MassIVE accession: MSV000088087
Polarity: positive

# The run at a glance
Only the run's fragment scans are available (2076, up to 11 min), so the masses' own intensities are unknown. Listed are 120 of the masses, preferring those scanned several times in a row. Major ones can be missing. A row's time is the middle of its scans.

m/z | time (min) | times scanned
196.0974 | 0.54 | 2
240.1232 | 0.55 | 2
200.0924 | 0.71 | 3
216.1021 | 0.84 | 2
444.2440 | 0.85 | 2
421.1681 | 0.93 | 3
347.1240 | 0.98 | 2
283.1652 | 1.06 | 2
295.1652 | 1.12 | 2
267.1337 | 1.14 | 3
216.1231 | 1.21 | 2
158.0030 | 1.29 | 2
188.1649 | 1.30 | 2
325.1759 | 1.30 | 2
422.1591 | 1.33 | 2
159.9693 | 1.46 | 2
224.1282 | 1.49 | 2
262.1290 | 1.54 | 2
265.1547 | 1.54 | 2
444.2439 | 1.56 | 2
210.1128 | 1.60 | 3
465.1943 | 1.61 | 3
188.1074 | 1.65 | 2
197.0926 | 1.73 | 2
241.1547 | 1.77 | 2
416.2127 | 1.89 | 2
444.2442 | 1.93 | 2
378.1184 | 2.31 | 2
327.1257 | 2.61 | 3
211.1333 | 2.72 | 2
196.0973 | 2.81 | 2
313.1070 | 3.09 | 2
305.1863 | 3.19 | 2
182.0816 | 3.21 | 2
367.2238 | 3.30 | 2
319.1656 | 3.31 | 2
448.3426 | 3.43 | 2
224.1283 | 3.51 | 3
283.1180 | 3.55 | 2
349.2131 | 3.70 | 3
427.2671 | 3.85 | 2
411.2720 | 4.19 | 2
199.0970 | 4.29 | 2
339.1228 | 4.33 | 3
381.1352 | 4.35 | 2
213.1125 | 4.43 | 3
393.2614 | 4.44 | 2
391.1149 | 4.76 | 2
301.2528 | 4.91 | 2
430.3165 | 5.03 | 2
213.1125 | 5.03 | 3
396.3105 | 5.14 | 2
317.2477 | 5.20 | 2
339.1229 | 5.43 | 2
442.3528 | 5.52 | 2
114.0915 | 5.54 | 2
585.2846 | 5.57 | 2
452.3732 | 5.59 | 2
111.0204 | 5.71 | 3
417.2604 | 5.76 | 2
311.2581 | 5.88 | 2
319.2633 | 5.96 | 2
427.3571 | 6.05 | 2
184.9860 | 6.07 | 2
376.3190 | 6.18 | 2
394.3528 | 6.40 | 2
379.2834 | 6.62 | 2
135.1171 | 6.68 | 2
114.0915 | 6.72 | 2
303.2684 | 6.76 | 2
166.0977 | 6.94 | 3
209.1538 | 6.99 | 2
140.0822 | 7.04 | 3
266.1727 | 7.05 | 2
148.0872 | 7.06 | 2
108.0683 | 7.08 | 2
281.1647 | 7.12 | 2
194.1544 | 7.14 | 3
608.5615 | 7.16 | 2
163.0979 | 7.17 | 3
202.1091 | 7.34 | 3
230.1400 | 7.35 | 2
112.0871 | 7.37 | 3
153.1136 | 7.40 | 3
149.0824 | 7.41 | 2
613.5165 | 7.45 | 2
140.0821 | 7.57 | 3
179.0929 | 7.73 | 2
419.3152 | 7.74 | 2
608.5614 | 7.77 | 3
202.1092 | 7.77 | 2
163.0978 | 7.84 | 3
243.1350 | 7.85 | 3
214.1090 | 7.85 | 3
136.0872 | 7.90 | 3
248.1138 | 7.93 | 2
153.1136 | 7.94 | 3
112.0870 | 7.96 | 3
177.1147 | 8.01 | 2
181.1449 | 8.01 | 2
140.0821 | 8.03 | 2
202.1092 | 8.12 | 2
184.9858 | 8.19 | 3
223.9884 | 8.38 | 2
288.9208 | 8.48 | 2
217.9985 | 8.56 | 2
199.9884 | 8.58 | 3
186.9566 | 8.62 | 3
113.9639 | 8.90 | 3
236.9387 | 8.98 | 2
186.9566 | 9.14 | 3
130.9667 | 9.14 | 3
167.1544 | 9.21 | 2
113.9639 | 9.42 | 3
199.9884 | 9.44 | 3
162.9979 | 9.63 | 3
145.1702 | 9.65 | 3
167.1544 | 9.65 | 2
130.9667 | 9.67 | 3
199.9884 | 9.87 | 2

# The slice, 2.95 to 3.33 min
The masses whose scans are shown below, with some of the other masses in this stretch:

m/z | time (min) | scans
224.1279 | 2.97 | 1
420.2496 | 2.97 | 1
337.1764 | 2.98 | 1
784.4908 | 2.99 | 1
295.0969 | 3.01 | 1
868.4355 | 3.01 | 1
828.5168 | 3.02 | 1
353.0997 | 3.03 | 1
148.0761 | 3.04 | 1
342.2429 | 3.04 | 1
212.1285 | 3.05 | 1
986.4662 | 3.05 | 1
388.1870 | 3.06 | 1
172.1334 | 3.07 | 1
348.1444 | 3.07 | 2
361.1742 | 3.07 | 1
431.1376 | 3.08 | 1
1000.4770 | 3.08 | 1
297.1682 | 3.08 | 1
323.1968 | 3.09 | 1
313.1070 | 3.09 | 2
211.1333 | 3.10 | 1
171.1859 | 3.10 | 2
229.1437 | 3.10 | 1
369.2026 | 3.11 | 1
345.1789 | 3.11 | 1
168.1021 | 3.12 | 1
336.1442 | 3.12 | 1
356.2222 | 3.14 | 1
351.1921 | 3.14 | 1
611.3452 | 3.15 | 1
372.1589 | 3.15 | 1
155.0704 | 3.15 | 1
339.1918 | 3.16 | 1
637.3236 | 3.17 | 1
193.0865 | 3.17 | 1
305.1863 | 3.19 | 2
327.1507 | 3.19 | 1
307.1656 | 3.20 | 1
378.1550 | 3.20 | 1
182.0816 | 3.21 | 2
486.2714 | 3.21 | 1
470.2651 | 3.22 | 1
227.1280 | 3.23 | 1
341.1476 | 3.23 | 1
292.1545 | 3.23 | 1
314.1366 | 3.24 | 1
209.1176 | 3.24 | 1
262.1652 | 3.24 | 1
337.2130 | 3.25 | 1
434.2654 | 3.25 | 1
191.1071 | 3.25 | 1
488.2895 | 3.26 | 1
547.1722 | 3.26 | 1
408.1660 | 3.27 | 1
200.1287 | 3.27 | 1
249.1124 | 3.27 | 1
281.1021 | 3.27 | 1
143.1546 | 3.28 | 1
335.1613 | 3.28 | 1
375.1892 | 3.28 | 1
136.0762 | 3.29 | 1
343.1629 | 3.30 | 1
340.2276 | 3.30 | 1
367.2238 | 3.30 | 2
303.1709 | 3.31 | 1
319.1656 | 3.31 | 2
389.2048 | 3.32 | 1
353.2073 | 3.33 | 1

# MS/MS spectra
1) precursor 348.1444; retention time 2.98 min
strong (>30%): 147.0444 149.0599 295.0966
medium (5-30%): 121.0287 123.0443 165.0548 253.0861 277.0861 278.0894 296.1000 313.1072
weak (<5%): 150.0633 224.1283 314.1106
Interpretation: Likely formula C18H18O6 ([M+NH4]+, ion C18H22NO6+).
Fragment ions: 313.1072 C18H17O5+ (loss of H2O + NH3); 295.0966 C18H15O4+ (loss of 2 H2O + NH3); 277.0861 C18H13O3+; 253.0861 C16H13O3+; 224.1283 C12H18NO3+; 165.0548 C9H9O3+; 149.0599 C9H9O2+; 147.0444 C9H7O2+; 123.0443 C7H7O2+; 121.0287 C7H5O2+
Ranked candidates for C18H18O6 [M+NH4]+: O=C(O)CC(c1cccc(O)c1)C(CC(=O)O)c1cccc(O)c1 (in silico), p=12%; O=C(O)CCc1ccc(Oc2cc(CCC(=O)O)ccc2O)cc1, p=4%; something else, p=84%

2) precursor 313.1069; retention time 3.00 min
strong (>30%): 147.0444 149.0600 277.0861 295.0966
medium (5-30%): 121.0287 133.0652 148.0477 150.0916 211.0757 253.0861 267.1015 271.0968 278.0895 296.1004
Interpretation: Elutes with scan 1, and the two masses fit one molecule, C18H18O6, as [M+NH4]+ there and [M+H-H2O]+ here. The ion is then C18H17O5+.
Fragment ions: 295.0966 C18H15O4+ (loss of H2O); 277.0861 C18H13O3+ (loss of 2 H2O); 271.0968 C16H15O4+ (loss of C2H2O); 267.1015 C17H15O3+ (loss of CH2O2); 253.0861 C16H13O3+ (loss of C2H4O2); 211.0757 C14H11O2+; 149.0600 C9H9O2+; 147.0444 C9H7O2+; 133.0652 C9H9O+; 121.0287 C7H5O2+

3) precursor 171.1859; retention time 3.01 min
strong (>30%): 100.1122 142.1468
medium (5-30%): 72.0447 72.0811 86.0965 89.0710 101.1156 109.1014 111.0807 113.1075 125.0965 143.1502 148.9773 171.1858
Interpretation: Likely formula C10H22N2 ([M+H]+, ion C10H23N2+).
Fragment ions: 171.1858 precursor; 113.1075 C6H13N2+ (loss of C4H10); 100.1122 C6H14N+ (loss of C4H9N); 86.0965 C5H12N+ (loss of C5H11N); 72.0811 C4H10N+ (loss of C6H13N)

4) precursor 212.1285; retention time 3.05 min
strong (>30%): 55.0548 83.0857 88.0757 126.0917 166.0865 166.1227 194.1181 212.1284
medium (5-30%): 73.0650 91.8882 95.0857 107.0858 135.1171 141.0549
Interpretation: The ion is C11H18NO3+.
Fragment ions: 212.1284 precursor; 194.1181 C11H16NO2+ (loss of H2O); 166.1227 C10H16NO+ (loss of CH2O2); 166.0865 C9H12NO2+ (loss of C2H6O); 141.0549 C7H9O3+ (loss of C4H9N); 135.1171 C10H15+ (loss of CH3NO3); 107.0858 C8H11+; 95.0857 C7H11+; 83.0857 C6H11+; 73.0650 C4H9O+; 55.0548 C4H7+

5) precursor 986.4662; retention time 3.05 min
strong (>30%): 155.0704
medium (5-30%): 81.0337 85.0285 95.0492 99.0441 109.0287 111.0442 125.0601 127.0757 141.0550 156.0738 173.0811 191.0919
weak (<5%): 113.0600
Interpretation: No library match. No confident formula. By mass alone: 173.0811 C8H13O4+, 155.0704 C8H11O3+, 141.0550 C7H9O3+, 127.0757 C7H11O2+, 125.0601 C7H9O2+, 111.0442 C6H7O2+, 109.0287 C6H5O2+, 99.0441 C5H7O2+, 95.0492 C6H7O+, 85.0285 C4H5O2+, 81.0337 C5H5O+.

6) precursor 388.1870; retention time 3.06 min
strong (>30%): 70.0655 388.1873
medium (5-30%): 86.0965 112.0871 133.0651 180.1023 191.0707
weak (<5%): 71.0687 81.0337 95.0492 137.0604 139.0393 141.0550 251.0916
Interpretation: Formula C20H25N3O5 ([M+H]+), rings plus double bonds: 10. No structure assigned.
Fragment ions: 388.1873 precursor; 191.0707 C11H11O3+; 180.1023 C10H14NO2+; 137.0604 C8H9O2+; 133.0651 C9H9O+; 112.0871 C5H10N3+; 86.0965 C5H12N+; 70.0655 C4H8N+

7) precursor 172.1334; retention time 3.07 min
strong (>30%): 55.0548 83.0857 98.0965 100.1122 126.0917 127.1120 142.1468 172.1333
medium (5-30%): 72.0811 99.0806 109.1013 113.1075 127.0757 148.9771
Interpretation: Likely formula C9H17NO2 ([M+H]+, ion C9H18NO2+).
Fragment ions: 172.1333 precursor; 127.1120 C8H15O+ (loss of CH3NO); 127.0757 C7H11O2+ (loss of C2H7N); 126.0917 C7H12NO+ (loss of C2H6O); 109.1013 C8H13+ (loss of CH5NO2); 100.1122 C6H14N+ (loss of C3H4O2); 99.0806 C6H11O+ (loss of C3H7NO); 98.0965 C6H12N+ (loss of C3H6O2); 83.0857 C6H11+ (loss of C3H7NO2); 72.0811 C4H10N+; 55.0548 C4H7+

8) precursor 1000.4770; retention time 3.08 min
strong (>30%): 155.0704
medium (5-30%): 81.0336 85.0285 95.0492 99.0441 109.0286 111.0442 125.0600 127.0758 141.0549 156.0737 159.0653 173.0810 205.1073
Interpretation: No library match. No confident formula. By mass alone: 173.0810 C8H13O4+, 159.0653 C7H11O4+, 155.0704 C8H11O3+, 141.0549 C7H9O3+, 127.0758 C7H11O2+, 125.0600 C7H9O2+, 111.0442 C6H7O2+, 109.0286 C6H5O2+, 99.0441 C5H7O2+, 95.0492 C6H7O+, 85.0285 C4H5O2+, 81.0336 C5H5O+.

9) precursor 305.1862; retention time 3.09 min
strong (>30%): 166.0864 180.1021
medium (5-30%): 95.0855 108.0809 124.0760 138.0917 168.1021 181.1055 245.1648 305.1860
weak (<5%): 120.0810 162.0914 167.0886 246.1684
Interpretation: The ion is C17H25N2O3+.
Fragment ions: 305.1860 precursor; 245.1648 C15H21N2O+ (loss of C2H4O2); 180.1021 C10H14NO2+; 168.1021 C9H14NO2+; 166.0864 C9H12NO2+; 138.0917 C8H12NO+; 124.0760 C7H10NO+; 108.0809 C7H10N+; 95.0855 C7H11+

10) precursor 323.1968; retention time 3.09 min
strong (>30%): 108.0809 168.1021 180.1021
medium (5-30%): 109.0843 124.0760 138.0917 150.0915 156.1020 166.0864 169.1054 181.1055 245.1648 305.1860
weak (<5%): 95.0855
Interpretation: Best ion formula, uncertain: C17H27N2O4+.
Fragment ions: 305.1860 C17H25N2O3+ (loss of H2O); 245.1648 C15H21N2O+ (loss of C2H6O3); 180.1021 C10H14NO2+; 168.1021 C9H14NO2+; 166.0864 C9H12NO2+; 156.1020 C8H14NO2+; 150.0915 C9H12NO+; 138.0917 C8H12NO+; 124.0760 C7H10NO+; 108.0809 C7H10N+

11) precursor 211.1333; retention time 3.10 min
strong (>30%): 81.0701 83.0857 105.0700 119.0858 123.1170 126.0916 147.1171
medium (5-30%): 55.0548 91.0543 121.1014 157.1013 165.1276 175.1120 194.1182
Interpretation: The ion is C12H19O3+.
Fragment ions: 175.1120 C12H15O+ (loss of 2 H2O); 165.1276 C11H17O+ (loss of CH2O2); 157.1013 C12H13+ (loss of 3 H2O); 147.1171 C11H15+ (loss of CH2O2 + H2O); 123.1170 C9H15+ (loss of C3H4O3); 121.1014 C9H13+ (loss of C3H6O3); 119.0858 C9H11+ (loss of C3H8O3); 105.0700 C8H9+; 91.0543 C7H7+; 83.0857 C6H11+; 81.0701 C6H9+; 55.0548 C4H7+

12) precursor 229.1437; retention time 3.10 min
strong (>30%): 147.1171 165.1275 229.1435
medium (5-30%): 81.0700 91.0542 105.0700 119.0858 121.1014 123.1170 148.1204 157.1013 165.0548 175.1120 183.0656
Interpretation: Level 3: C12H20O4 | [M+H]+ | FA 12:2;O2 or isomer. Only the carbons, unsaturation and extra oxygens of the chain are known. (fatty acid).
Fragment ions: 229.1435 precursor; 175.1120 C12H15O+ (loss of 3 H2O); 165.1275 C11H17O+ (loss of CH2O2 + H2O); 157.1013 C12H13+; 147.1171 C11H15+; 123.1170 C9H15+; 121.1014 C9H13+; 119.0858 C9H11+; 105.0700 C8H9+; 91.0542 C7H7+; 81.0700 C6H9+

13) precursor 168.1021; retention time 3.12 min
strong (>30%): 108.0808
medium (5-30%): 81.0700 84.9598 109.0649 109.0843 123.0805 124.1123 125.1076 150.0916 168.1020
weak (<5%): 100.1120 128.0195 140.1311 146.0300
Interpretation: Likely formula C9H13NO2 ([M+H]+, ion C9H14NO2+).
Fragment ions: 168.1020 precursor; 150.0916 C9H12NO+ (loss of H2O); 124.1123 C8H14N+ (loss of CO2); 123.0805 C8H11O+ (loss of CH3NO); 109.0649 C7H9O+ (loss of C2H5NO); 108.0808 C7H10N+ (loss of C2H4O2); 81.0700 C6H9+ (loss of C3H5NO2)

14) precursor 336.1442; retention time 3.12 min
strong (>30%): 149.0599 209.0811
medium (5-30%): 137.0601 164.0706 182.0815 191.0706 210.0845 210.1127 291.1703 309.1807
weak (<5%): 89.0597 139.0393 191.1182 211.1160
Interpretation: Likely formula C17H18O6 ([M+NH4]+, ion C17H22NO6+). This scan alone may not settle the call.
Fragment ions: 210.1127 C11H16NO3+; 209.0811 C11H13O4+; 191.0706 C11H11O3+; 182.0815 C9H12NO3+; 164.0706 C9H10NO2+; 149.0599 C9H9O2+; 137.0601 C8H9O2+

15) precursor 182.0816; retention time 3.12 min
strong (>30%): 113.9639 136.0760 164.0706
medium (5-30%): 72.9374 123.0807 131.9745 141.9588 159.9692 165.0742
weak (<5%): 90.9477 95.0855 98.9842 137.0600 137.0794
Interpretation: Best ion formula, uncertain: C9H12NO3+. Some main peaks are unassigned, so the spectrum may be mixed.

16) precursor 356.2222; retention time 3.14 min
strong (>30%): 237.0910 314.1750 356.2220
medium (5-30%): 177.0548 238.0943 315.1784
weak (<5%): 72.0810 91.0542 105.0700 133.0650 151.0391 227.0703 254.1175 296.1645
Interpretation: The ion is C22H30NO3+.

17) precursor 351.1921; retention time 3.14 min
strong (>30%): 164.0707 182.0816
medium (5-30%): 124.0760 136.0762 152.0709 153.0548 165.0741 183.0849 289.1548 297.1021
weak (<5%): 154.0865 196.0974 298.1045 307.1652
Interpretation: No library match. Tentative formulas, best first: C18H27N2O5+ 0.10. By mass alone: 153.0548 C8H9O3+, 152.0709 C8H10NO2+, 136.0762 C8H10NO+, 124.0760 C7H10NO+.

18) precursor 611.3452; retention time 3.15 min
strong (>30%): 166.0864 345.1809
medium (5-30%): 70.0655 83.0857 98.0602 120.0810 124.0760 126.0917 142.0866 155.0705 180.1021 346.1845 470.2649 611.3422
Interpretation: Likely formula C33H46N4O7 ([M+H]+, ion C33H47N4O7+). Class: Tetrapyrroles and derivatives.
Fragment ions: 611.3422 precursor; 470.2649 C26H36N3O5+; 345.1809 C19H25N2O4+; 180.1021 C10H14NO2+; 166.0864 C9H12NO2+; 155.0705 C8H11O3+; 142.0866 C7H12NO2+; 126.0917 C7H12NO+; 124.0760 C7H10NO+; 120.0810 C8H10N+; 98.0602 C5H8NO+; 83.0857 C6H11+; 70.0655 C4H8N+
Ranked candidates for C33H46N4O7 [M+H]+: CCC1C(C=C2NC(Cc3[nH]c(CC4NC(=O)C(C(C)O)=C4C)c(C)c3CCC(=O)O)=C(CCC(=O)O)C2C)NC(=O)C1C, p=9%; CCC1C(CC2=NC(Cc3[nH]c(CC4NC(=O)C(CCO)=C4C)c(C)c3CCC(=O)O)C(CCC(=O)O)=C2C)NC(=O)C1C (in silico), p=7%; CCC1=C(C)C(Cc2[nH]c(Cc3[nH]c(CC4NC(=O)C(C)C4CCO)c(C)c3CCC(=O)O)c(CCC(=O)O)c2C)NC1=O (in silico), p=4%; something else, p=80%

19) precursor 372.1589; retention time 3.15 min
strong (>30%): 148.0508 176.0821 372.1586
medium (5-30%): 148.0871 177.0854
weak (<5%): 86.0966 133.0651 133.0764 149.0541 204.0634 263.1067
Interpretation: [M+H]+ of C19H22ClN5O: Trazodone, O=c1n(CCCN2CCN(c3cccc(Cl)c3)CC2)nc2ccccn12. Class: Diazinanes.
Fragment ions: 372.1586 precursor; 176.0821 C9H10N3O+; 148.0871 C8H10N3+; 148.0508 C7H6N3O+
Ranked candidates for C19H22ClN5O [M+H]+: Trazodone, O=c1n(CCCN2CCN(c3cccc(Cl)c3)CC2)nc2ccccn12, p=100%; something else, p=0%

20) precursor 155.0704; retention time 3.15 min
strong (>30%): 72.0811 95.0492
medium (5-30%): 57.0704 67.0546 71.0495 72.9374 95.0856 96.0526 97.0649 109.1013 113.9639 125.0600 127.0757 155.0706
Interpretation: The ion is C8H11O3+.
Fragment ions: 155.0706 precursor; 127.0757 C7H11O2+ (loss of CO); 125.0600 C7H9O2+ (loss of CH2O); 97.0649 C6H9O+ (loss of C2H2O2); 95.0492 C6H7O+ (loss of C2H4O2); 71.0495 C4H7O+ (loss of C4H4O2); 67.0546 C5H7+ (loss of C3H4O3); 57.0704 C4H9+ (loss of C4H2O3)

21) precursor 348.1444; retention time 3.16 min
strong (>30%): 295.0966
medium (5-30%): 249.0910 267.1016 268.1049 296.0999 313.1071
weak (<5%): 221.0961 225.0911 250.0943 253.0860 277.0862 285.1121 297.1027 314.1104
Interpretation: The ion is C18H22NO6+.
Fragment ions: 313.1071 C18H17O5+ (loss of H2O + NH3); 295.0966 C18H15O4+ (loss of 2 H2O + NH3); 267.1016 C17H15O3+; 249.0910 C17H13O2+

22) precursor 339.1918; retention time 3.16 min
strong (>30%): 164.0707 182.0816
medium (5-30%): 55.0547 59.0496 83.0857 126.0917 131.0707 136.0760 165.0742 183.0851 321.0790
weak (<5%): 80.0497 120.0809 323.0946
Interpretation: Best ion formula, uncertain: C17H27N2O5+. This ion alone may not settle the call.
Fragment ions: 182.0816 C9H12NO3+; 164.0707 C9H10NO2+; 136.0760 C8H10NO+; 131.0707 C6H11O3+; 126.0917 C7H12NO+; 83.0857 C6H11+; 59.0496 C3H7O+; 55.0547 C4H7+

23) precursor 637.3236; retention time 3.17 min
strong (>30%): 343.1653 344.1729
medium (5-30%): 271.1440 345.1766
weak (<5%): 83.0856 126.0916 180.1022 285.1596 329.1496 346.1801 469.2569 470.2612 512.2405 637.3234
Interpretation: Likely formula C17H22N2O4 ([2M+H]+, ion C34H45N4O8+). This ion alone may not settle the call.
Fragment ions: 637.3234 precursor; 344.1729 C19H24N2O4+•; 343.1653 C19H23N2O4+; 271.1440 C16H19N2O2+

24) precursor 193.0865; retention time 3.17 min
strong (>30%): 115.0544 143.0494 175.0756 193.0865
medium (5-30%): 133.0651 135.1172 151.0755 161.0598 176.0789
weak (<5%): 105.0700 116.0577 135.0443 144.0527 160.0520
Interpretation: [M+H]+ of C11H12O3, probably Dehydrozingerone, COc1cc(C=CC(C)=O)ccc1O. Class: Cinnamic acids and derivatives.
Fragment ions: 193.0865 precursor; 175.0756 C11H11O2+ (loss of H2O); 161.0598 C10H9O2+ (loss of CH4O); 151.0755 C9H11O2+ (loss of C2H2O); 143.0494 C10H7O+; 135.0443 C8H7O2+ (loss of C3H6O); 133.0651 C9H9O+ (loss of C2H4O2); 115.0544 C9H7+ (loss of C2H6O3); 105.0700 C8H9+ (loss of C3H4O3)
Ranked candidates for C11H12O3 [M+H]+: Dehydrozingerone, COc1cc(C=CC(C)=O)ccc1O, p=77%; 4-(3-hydroxy-4-methoxyphenyl)but-3-en-2-one, COc1ccc(C=CC(C)=O)cc1O, p=3%; something else, p=20%

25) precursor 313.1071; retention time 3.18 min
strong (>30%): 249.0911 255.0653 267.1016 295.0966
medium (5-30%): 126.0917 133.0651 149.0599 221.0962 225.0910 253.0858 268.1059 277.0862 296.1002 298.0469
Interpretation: Appears at about the same time as scan 1, and the two masses fit one molecule, C18H18O6, as [M+NH4]+ there and [M+H-H2O]+ here. The ion is then C18H17O5+.
Fragment ions: 295.0966 C18H15O4+ (loss of H2O); 277.0862 C18H13O3+ (loss of 2 H2O); 267.1016 C17H15O3+ (loss of CH2O2); 255.0653 C15H11O4+ (loss of C3H6O); 253.0858 C16H13O3+ (loss of C2H4O2); 249.0911 C17H13O2+ (loss of CH2O2 + H2O); 225.0910 C15H13O2+ (loss of C3H4O3); 221.0962 C16H13O+ (loss of C2H4O4); 149.0599 C9H9O2+; 133.0651 C9H9O+

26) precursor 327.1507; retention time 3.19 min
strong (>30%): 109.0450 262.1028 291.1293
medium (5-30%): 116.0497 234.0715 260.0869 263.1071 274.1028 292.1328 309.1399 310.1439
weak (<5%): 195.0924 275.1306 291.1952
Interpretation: [M+H]+ of C19H19FN2O2; a weak lead is N#Cc1ccc2c(c1)COC2(CCCNCO)c1ccc(F)cc1 or something close to it. Class: Benzene and substituted derivatives.
Fragment ions: 309.1399 C19H18FN2O+ (loss of H2O); 291.1293 C19H16FN2+ (loss of 2 H2O); 274.1028 C19H13FN+ (loss of 2 H2O + NH3); 262.1028 C18H13FN+; 260.0869 C18H11FN+; 234.0715 C16H9FN+; 116.0497 C8H6N+; 109.0450 C7H6F+
Ranked candidates for C19H19FN2O2 [M+H]+: N#Cc1ccc2c(c1)COC2(CCCNCO)c1ccc(F)cc1, p=32%; CN(O)CCCC1(c2ccc(F)cc2)OCc2cc(C#N)ccc21 (in silico), p=6%; something else, p=62%

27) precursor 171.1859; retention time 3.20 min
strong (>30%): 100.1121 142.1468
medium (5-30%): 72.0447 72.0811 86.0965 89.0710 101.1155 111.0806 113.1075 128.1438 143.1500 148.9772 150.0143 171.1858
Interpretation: Likely formula C10H22N2 ([M+H]+, ion C10H23N2+).
Fragment ions: 171.1858 precursor; 128.1438 C8H18N+ (loss of C2H5N); 113.1075 C6H13N2+ (loss of C4H10); 100.1121 C6H14N+ (loss of C4H9N); 86.0965 C5H12N+ (loss of C5H11N); 72.0811 C4H10N+ (loss of C6H13N)
Ranked candidates for C10H22N2 [M+H]+: N,N,N',N'-tetraethylethene-1,2-diamine, CCN(C=CN(CC)CC)CC, p=15%; something else, p=85%

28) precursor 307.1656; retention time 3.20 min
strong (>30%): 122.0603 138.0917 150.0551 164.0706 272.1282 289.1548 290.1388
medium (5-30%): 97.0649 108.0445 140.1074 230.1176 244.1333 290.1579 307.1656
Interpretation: The ion is C16H23N2O4+.
Fragment ions: 307.1656 precursor; 290.1388 C16H20NO4+ (loss of NH3); 289.1548 C16H21N2O3+ (loss of H2O); 272.1282 C16H18NO3+ (loss of H2O + NH3); 244.1333 C15H18NO2+ (loss of CH5NO2); 230.1176 C14H16NO2+ (loss of C2H7NO2); 164.0706 C9H10NO2+; 150.0551 C8H8NO2+; 140.1074 C8H14NO+; 138.0917 C8H12NO+; 122.0603 C7H8NO+; 108.0445 C6H6NO+; 97.0649 C6H9O+

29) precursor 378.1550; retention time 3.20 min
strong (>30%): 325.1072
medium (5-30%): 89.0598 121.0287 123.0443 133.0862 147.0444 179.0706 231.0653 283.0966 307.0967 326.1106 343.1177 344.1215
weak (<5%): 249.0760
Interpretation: Likely formula C19H20O7 ([M+NH4]+, ion C19H24NO7+).
Fragment ions: 343.1177 C19H19O6+ (loss of H2O + NH3); 325.1072 C19H17O5+ (loss of 2 H2O + NH3); 307.0967 C19H15O4+; 283.0966 C17H15O4+; 249.0760 C13H13O5+; 231.0653 C13H11O4+; 179.0706 C10H11O3+; 147.0444 C9H7O2+; 133.0862 C6H13O3+; 123.0443 C7H7O2+; 121.0287 C7H5O2+; 89.0598 C4H9O2+

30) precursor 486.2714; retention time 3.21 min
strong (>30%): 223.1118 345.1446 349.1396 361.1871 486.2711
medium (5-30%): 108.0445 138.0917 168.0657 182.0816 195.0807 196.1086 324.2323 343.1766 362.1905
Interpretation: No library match. No confident formula. By mass alone: 168.0657 C8H10NO3+, 138.0917 C8H12NO+, 108.0445 C6H6NO+.

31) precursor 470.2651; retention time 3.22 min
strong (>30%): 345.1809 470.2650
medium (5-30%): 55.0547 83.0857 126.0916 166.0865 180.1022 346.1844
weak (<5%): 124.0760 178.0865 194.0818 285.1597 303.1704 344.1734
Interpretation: Best ion formula, uncertain: C26H36N3O5+. May be an in-source fragment.
Fragment ions: 470.2650 precursor; 345.1809 C19H25N2O4+; 303.1704 C17H23N2O3+; 194.0818 C10H12NO3+; 180.1022 C10H14NO2+; 178.0865 C10H12NO2+; 166.0865 C9H12NO2+; 126.0916 C7H12NO+; 83.0857 C6H11+; 55.0547 C4H7+

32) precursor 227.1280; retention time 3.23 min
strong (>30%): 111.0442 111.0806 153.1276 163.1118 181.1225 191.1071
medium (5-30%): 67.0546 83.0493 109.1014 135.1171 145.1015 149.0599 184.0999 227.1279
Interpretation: The ion is C12H19O4+. May be an in-source fragment.
Fragment ions: 227.1279 precursor; 191.1071 C12H15O2+ (loss of 2 H2O); 181.1225 C11H17O2+ (loss of CH2O2); 163.1118 C11H15O+ (loss of CH2O2 + H2O); 153.1276 C10H17O+ (loss of C2H2O3); 149.0599 C9H9O2+; 145.1015 C11H13+; 135.1171 C10H15+ (loss of C2H4O4); 111.0806 C7H11O+; 111.0442 C6H7O2+; 109.1014 C8H13+; 83.0493 C5H7O+; 67.0546 C5H7+

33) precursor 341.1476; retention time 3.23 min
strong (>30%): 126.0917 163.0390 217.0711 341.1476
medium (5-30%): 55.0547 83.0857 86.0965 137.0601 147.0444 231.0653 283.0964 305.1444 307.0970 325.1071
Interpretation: Best ion formula, uncertain: C17H22N2NaO4+.
Fragment ions: 341.1476 precursor; 231.0653 C13H11O4+; 217.0711 C10H12NNaO3+•; 163.0390 C9H7O3+; 147.0444 C9H7O2+; 137.0601 C8H9O2+; 126.0917 C7H12NO+; 86.0965 C5H12N+; 83.0857 C6H11+; 55.0547 C4H7+

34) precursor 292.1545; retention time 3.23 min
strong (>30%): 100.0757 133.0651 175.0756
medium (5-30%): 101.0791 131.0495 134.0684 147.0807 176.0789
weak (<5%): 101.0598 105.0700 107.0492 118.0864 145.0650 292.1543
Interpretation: The ion is C16H22NO4+.
Fragment ions: 292.1543 precursor; 175.0756 C11H11O2+; 147.0807 C10H11O+; 133.0651 C9H9O+; 131.0495 C9H7O+; 118.0864 C5H12NO2+; 107.0492 C7H7O+; 100.0757 C5H10NO+

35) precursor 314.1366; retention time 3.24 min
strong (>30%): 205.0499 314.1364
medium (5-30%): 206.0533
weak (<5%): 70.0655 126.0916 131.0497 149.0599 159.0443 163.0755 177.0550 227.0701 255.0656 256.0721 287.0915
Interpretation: The ion is C16H21NNaO4+. This ion alone may not settle the call.
Fragment ions: 314.1364 precursor; 205.0499 C11H9O4+; 163.0755 C10H11O2+

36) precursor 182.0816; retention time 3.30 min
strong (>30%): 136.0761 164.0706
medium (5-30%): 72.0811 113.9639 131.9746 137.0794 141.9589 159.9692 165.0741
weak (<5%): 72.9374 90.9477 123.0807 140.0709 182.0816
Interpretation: Likely formula C9H11NO3 ([M+H]+, ion C9H12NO3+).
Fragment ions: 182.0816 precursor; 164.0706 C9H10NO2+ (loss of H2O); 136.0761 C8H10NO+ (loss of CH2O2)

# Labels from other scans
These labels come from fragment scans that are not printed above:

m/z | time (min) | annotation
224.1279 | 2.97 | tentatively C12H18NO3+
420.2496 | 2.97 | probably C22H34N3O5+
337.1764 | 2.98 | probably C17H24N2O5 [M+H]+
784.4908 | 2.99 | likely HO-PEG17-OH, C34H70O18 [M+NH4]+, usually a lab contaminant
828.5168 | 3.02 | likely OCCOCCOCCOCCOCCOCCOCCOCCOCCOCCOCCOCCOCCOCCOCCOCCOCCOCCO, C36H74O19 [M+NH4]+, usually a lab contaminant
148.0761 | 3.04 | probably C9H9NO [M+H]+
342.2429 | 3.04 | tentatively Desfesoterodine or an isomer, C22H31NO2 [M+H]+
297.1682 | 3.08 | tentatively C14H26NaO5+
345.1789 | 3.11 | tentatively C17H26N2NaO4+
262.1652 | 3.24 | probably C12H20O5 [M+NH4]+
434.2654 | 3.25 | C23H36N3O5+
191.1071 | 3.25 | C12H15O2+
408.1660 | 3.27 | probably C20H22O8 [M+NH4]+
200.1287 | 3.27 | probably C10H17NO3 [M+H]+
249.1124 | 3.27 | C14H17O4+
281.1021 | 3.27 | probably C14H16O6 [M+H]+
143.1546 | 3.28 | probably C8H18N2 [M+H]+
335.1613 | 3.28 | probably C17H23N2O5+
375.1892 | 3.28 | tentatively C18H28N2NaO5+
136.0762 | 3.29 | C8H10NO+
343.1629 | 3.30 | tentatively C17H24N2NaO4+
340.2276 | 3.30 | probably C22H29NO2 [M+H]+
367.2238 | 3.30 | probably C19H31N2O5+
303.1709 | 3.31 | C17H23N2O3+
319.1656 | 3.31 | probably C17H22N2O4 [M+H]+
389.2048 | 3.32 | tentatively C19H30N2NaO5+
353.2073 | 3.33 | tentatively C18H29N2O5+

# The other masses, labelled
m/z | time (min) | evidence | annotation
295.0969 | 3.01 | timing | probably [M+H-2H2O]+ of the molecule that gives 348.1444 (C18H18O6)
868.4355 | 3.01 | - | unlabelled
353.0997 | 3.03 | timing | probably [M+Na]+ of the molecule that gives 348.1444 (C18H18O6)
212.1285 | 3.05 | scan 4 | C11H18NO3+
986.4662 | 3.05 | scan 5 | unlabelled
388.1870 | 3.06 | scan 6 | probably C20H25N3O5 [M+H]+
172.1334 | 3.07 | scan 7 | probably C9H17NO2 [M+H]+
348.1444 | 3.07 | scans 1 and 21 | probably C18H18O6 [M+NH4]+
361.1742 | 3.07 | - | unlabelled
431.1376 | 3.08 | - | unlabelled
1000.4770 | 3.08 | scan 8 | unlabelled
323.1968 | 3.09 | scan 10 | tentatively C17H27N2O4+
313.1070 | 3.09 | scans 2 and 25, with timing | probably [M+H-H2O]+ of the molecule that gives 348.1444 (C18H18O6)
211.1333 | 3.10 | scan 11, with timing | probably [M+H-H2O]+ of the molecule that gives 229.1437 (tentatively FA 12:2;O2 or an isomer)
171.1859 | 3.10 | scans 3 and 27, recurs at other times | probably C10H22N2 [M+H]+ (perhaps background, or a peak's tail)
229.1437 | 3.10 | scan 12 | tentatively FA 12:2;O2 or an isomer, C12H20O4 [M+H]+
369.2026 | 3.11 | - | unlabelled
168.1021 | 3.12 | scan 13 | probably C9H13NO2 [M+H]+
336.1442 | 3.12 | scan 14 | probably C17H18O6 [M+NH4]+
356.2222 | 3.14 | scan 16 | probably C22H30NO3+
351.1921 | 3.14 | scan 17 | unlabelled
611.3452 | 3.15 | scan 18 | probably C33H46N4O7 [M+H]+
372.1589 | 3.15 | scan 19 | Trazodone, C19H22ClN5O [M+H]+
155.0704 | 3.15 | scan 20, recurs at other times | C8H11O3+ (perhaps background, or a peak's tail)
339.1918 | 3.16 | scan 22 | tentatively C17H27N2O5+
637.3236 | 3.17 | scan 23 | probably C17H22N2O4 [2M+H]+
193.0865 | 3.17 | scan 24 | likely Dehydrozingerone, C11H12O3 [M+H]+
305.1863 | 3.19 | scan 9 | C17H25N2O3+
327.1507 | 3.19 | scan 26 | tentatively N#Cc1ccc2c(c1)COC2(CCCNCO)c1ccc(F)cc1 or an isomer, C19H19FN2O2 [M+H]+
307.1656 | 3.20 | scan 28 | C16H23N2O4+
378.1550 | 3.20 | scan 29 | probably C19H20O7 [M+NH4]+
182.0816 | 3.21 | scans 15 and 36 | probably C9H11NO3 [M+H]+
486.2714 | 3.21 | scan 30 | unlabelled
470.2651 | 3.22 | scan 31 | tentatively C26H36N3O5+
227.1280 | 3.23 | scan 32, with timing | probably [M+H-H2O]+ of the molecule that gives 262.1652 (C12H20O5)
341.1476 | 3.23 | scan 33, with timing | probably [M+Na]+ of the molecule that gives 319.1656 (C17H22N2O4)
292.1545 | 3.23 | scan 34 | C16H22NO4+
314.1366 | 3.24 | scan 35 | probably C16H21NNaO4+
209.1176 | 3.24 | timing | probably [M+H-2H2O]+ of the molecule that gives 262.1652 (C12H20O5)
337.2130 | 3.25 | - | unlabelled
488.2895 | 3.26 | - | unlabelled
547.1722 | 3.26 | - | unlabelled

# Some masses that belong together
- At 3.07 min, 4 masses probably come from one molecule, C18H18O6: 348.1444 [M+NH4]+, 353.0997 [M+Na]+, 313.1070 [M+H-H2O]+ and 295.0969 [M+H-2H2O]+.
- At 3.10 min, 2 masses probably come from one molecule, tentatively FA 12:2;O2 or an isomer (C12H20O4): 229.1437 [M+H]+ and 211.1333 [M+H-H2O]+.
- At 3.24 min, 3 masses probably come from one molecule, C12H20O5: 262.1652 [M+NH4]+, 227.1280 [M+H-H2O]+ and 209.1176 [M+H-2H2O]+.
- At 3.31 min, 2 masses probably come from one molecule, C17H22N2O4: 319.1656 [M+H]+ and 341.1476 [M+Na]+.